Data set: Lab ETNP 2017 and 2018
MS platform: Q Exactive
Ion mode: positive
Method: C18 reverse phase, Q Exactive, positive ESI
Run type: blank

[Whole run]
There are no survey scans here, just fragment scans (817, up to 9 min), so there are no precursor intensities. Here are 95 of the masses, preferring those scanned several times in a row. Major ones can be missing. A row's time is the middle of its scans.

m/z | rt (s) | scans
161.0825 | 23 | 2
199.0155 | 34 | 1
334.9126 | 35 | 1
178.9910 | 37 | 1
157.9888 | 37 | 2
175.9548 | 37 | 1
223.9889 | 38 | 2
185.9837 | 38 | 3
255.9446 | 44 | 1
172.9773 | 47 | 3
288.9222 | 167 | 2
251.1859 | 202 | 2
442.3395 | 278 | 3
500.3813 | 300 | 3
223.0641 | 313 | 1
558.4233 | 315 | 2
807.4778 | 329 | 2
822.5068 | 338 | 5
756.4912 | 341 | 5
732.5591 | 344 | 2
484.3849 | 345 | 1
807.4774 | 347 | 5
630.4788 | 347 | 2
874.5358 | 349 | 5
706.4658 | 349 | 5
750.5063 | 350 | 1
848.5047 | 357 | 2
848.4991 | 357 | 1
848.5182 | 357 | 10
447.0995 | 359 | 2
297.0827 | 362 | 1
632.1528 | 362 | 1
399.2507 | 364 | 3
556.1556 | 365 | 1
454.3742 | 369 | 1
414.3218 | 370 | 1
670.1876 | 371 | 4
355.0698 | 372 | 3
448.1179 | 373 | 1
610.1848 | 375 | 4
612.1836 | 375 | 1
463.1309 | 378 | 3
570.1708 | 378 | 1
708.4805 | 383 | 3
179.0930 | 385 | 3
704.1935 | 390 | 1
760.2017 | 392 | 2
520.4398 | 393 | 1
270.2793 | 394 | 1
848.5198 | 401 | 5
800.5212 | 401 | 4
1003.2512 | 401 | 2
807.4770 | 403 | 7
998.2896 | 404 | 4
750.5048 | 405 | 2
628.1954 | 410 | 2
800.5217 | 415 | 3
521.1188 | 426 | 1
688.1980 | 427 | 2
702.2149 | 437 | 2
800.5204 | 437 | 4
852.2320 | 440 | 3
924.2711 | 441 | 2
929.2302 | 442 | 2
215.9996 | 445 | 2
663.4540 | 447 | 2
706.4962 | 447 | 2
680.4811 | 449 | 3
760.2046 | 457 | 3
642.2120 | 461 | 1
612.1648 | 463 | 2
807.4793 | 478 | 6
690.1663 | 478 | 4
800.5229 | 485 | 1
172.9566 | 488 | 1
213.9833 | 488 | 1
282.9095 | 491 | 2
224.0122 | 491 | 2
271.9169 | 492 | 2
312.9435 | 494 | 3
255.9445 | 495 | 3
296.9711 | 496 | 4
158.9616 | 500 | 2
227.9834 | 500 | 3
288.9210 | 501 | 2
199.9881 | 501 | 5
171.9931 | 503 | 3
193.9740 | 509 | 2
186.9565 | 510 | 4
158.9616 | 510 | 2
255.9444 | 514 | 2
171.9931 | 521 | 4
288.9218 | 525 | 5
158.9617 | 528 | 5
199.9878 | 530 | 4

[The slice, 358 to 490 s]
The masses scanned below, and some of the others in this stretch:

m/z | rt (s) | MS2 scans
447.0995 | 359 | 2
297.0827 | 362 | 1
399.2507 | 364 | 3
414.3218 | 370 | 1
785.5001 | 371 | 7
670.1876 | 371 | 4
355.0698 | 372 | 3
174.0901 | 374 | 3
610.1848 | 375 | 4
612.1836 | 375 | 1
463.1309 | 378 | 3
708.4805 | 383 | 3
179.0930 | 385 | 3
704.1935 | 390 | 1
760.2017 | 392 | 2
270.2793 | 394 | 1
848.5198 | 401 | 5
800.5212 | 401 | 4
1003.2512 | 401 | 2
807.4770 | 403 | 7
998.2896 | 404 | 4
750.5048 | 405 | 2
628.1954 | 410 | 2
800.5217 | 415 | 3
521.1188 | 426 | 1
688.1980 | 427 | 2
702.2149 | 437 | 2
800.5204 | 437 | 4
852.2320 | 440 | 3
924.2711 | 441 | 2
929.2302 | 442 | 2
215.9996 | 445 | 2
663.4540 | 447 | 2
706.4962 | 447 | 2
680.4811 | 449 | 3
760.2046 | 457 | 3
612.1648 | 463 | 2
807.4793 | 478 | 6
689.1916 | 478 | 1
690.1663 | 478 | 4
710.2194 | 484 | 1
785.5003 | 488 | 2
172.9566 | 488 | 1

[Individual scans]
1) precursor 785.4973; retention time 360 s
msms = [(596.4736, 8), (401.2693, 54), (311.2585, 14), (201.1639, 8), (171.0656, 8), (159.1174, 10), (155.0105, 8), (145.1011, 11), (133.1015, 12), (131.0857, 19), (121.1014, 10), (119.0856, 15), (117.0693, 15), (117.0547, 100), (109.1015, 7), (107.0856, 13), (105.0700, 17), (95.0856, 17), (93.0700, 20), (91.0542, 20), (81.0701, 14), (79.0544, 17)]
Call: Low-mass fragments fit 159.1174 C12H15+, 145.1011 C11H13+, 133.1015 C10H13+, 131.0857 C10H11+, 121.1014 C9H13+, 119.0856 C9H11+, 117.0693 C9H9+, 117.0547 C5H9O3+, 109.1015 C8H13+, 107.0856 C8H11+, 105.0700 C8H9+, 95.0856 C7H11+, 93.0700 C7H9+, 91.0542 C7H7+, 81.0701 C6H9+, 79.0544 C6H7+.

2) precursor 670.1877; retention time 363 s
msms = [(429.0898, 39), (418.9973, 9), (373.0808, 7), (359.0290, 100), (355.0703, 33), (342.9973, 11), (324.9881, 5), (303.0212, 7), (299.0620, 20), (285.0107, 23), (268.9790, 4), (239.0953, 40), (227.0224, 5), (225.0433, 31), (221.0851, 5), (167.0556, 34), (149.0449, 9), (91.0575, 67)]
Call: Reads as siloxane background ion.

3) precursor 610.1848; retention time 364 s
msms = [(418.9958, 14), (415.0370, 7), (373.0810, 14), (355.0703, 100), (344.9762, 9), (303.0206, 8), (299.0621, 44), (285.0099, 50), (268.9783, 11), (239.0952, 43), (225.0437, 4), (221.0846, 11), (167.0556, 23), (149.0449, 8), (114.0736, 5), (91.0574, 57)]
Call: Reads as siloxane background ion.

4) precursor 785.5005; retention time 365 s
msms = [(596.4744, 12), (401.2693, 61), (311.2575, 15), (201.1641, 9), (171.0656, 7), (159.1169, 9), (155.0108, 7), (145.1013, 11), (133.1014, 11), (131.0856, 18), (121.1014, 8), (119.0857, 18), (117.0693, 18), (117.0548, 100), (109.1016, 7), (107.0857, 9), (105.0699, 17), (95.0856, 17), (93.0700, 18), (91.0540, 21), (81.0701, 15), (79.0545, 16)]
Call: Ion formula probably C40H74NaO13+. This ion alone may not settle the call.
Assigned peaks: 79.0545: C6H7+; 81.0701: C6H9+; 91.0540: C7H7+; 93.0700: C7H9+; 95.0856: C7H11+; 105.0699: C8H9+; 107.0857: C8H11+; 109.1016: C8H13+; 117.0548: C5H9O3+; 117.0693: C9H9+; 119.0857: C9H11+; 121.1014: C9H13+; 131.0856: C10H11+; 133.1014: C10H13+; 145.1013: C11H13+; 159.1169: C12H15+; 171.0656: C8H11O4+; 201.1641: C15H21+; 401.2693: C25H37O4+

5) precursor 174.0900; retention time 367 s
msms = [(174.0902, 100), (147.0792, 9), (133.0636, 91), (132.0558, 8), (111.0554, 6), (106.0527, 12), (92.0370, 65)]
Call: Neutral losses: HCN to 147.0792.

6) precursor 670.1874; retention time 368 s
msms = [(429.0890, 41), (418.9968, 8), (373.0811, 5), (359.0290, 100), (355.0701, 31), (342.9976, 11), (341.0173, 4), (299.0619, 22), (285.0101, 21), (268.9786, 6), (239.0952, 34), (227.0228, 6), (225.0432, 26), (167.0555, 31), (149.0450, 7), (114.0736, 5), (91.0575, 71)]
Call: Reads as siloxane background ion.

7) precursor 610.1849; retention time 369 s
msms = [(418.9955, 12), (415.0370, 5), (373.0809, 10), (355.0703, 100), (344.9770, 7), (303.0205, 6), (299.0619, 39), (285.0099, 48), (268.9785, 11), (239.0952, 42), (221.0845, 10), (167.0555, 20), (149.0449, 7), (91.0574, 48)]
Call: Reads as siloxane background ion.

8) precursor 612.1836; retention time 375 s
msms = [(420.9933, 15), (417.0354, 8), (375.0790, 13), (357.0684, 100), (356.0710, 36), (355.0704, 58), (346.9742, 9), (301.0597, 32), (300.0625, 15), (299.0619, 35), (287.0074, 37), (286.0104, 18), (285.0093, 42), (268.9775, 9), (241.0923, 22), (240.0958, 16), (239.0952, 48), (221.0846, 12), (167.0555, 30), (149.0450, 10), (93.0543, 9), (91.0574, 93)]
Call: Low-mass fragments fit 93.0543 C3H9O3+.

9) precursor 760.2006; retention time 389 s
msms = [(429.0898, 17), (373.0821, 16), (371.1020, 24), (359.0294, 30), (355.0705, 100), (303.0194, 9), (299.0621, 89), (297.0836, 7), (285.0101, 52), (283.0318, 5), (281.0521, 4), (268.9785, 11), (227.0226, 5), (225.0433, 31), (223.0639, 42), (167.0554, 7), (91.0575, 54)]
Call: Reads as siloxane background ion.

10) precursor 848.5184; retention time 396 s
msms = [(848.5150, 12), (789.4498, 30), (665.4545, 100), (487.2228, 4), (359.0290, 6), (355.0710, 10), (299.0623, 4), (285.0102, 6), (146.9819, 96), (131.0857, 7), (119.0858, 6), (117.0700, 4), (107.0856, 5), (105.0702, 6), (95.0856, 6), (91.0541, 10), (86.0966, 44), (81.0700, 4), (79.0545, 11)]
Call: Ion C48H76NNaO8P+, likely [M+Na]+ of C48H76NO8P; structure open.
Assigned peaks: 79.0545: C6H7+; 81.0700: C6H9+; 86.0966: C5H12N+; 91.0541: C7H7+; 95.0856: C7H11+; 105.0702: C8H9+; 107.0856: C8H11+; 117.0700: C9H9+; 119.0858: C9H11+; 131.0857: C10H11+; 146.9819: C2H5NaO4P+; 355.0710: C17H17NaO5P+; 359.0290: C15H13NaO7P+; 789.4498: C45H67NaO8P+; 848.5150: precursor

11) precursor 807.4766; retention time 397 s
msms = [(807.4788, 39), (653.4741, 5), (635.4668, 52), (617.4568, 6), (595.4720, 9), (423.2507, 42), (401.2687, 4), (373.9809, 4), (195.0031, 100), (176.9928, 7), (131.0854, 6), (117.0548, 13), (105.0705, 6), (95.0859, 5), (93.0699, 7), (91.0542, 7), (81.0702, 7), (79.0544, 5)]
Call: Ion formula probably C42H73NaO11P+.
Assigned peaks: 79.0544: C6H7+; 81.0702: C6H9+; 91.0542: C7H7+; 93.0699: C7H9+; 95.0859: C7H11+; 105.0705: C8H9+; 117.0548: C5H9O3+; 131.0854: C10H11+; 176.9928: C3H7NaO5P+; 195.0031: C3H9NaO6P+; 807.4788: precursor

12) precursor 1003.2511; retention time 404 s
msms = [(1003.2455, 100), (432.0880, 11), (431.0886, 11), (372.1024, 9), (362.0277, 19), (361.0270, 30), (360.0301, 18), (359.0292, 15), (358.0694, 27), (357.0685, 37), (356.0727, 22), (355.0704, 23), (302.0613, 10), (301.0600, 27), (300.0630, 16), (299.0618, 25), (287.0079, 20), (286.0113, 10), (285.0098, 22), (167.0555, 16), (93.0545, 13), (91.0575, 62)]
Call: Low-mass fragments fit 93.0545 C3H9O3+.

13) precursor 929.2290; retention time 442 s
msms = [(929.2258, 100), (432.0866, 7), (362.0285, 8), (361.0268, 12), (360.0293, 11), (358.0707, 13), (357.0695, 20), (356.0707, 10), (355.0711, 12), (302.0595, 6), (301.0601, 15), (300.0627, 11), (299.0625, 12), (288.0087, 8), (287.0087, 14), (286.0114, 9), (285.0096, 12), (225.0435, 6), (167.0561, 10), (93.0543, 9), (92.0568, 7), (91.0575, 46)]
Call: Low-mass fragments fit 93.0543 C3H9O3+.

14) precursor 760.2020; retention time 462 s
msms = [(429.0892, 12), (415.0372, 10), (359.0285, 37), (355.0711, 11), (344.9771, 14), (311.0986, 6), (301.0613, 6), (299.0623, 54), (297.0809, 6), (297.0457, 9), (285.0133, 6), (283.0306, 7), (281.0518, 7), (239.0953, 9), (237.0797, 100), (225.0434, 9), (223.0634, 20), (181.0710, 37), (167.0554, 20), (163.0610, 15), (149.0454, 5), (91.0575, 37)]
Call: Reads as siloxane background ion.

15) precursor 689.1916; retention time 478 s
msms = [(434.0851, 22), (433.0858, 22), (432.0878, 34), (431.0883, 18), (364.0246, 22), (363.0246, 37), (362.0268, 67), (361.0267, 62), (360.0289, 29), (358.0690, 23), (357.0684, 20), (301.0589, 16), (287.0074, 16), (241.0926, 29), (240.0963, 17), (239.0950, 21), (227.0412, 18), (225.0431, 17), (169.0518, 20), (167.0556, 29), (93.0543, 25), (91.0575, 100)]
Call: Low-mass fragments fit 93.0543 C3H9O3+.

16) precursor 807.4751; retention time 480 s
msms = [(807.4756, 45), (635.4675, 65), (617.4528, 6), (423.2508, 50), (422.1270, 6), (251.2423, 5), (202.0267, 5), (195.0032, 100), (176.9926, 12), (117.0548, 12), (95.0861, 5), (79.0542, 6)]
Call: Ion formula probably C42H73NaO11P+.
Assigned peaks: 79.0542: C6H7+; 95.0861: C7H11+; 117.0548: C5H9O3+; 176.9926: C3H7NaO5P+; 195.0032: C3H9NaO6P+; 807.4756: precursor

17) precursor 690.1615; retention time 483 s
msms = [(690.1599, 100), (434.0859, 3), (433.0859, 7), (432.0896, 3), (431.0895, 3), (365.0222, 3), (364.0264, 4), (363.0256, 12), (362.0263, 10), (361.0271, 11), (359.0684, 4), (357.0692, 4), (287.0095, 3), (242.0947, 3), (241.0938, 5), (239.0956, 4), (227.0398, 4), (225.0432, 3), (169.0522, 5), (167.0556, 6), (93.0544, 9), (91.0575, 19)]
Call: Low-mass fragments fit 93.0544 C3H9O3+.

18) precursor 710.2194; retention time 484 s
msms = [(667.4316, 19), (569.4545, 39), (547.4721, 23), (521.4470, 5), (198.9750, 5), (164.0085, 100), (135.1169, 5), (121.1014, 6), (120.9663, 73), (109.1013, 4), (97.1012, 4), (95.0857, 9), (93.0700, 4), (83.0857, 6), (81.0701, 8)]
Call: Low-mass fragments fit 135.1169 C10H15+, 121.1014 C9H13+, 95.0857 C7H11+, 83.0857 C6H11+, 81.0701 C6H9+.

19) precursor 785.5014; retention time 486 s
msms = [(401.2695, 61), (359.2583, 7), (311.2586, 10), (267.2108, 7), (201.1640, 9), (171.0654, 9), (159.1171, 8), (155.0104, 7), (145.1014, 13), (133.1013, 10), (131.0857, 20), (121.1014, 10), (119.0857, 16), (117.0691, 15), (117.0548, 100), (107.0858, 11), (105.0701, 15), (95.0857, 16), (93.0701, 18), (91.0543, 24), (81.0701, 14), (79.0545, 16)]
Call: Low-mass fragments fit 159.1171 C12H15+, 145.1014 C11H13+, 133.1013 C10H13+, 131.0857 C10H11+, 121.1014 C9H13+, 119.0857 C9H11+, 117.0548 C5H9O3+, 107.0858 C8H11+, 105.0701 C8H9+, 95.0857 C7H11+, 93.0701 C7H9+, 91.0543 C7H7+, 81.0701 C6H9+, 79.0545 C6H7+.

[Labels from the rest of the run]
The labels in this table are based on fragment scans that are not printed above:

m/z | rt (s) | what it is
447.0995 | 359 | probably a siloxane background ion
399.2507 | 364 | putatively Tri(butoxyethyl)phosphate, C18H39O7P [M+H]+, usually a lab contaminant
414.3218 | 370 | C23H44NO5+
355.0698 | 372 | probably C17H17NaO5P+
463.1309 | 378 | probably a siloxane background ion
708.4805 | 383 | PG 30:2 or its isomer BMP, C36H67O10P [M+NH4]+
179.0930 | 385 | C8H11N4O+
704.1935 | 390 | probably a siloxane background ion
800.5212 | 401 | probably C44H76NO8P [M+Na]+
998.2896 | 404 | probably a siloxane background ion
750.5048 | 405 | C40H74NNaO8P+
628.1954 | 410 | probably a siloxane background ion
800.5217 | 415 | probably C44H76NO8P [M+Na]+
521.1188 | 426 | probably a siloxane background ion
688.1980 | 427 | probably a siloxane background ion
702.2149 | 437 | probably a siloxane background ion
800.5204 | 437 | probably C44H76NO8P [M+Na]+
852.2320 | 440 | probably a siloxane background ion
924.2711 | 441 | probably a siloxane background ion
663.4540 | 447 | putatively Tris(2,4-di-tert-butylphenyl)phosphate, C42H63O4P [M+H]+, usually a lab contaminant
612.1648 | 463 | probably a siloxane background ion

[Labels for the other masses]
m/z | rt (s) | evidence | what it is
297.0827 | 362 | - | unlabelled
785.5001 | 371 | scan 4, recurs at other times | tentatively C40H74NaO13+ (perhaps background, or a peak's tail)
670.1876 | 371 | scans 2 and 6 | probably a siloxane background ion
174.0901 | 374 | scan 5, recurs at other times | unlabelled (perhaps background, or a peak's tail)
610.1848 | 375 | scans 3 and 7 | probably a siloxane background ion
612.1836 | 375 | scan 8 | unlabelled
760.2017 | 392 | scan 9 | probably a siloxane background ion
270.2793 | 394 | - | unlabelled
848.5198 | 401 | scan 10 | probably C48H76NO8P [M+Na]+
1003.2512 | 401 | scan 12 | unlabelled
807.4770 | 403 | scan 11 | tentatively C42H73NaO11P+
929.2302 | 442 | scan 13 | unlabelled
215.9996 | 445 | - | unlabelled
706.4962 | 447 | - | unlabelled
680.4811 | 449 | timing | probably [M+NH4]+ of the molecule that gives 663.4540 (putatively Tris(2,4-di-tert-butylphenyl)phosphate), usually a lab contaminant
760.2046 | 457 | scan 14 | probably a siloxane background ion
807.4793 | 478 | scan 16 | tentatively C42H73NaO11P+
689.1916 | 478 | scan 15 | unlabelled
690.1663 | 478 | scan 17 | unlabelled
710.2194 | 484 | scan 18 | unlabelled
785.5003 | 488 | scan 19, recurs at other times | unlabelled (perhaps background, or a peak's tail)
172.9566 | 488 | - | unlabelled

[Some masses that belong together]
- At 447 s, 2 masses probably come from one molecule, putatively Tris(2,4-di-tert-butylphenyl)phosphate (C42H63O4P), usually a lab contaminant: 663.4540 [M+H]+ and 680.4811 [M+NH4]+.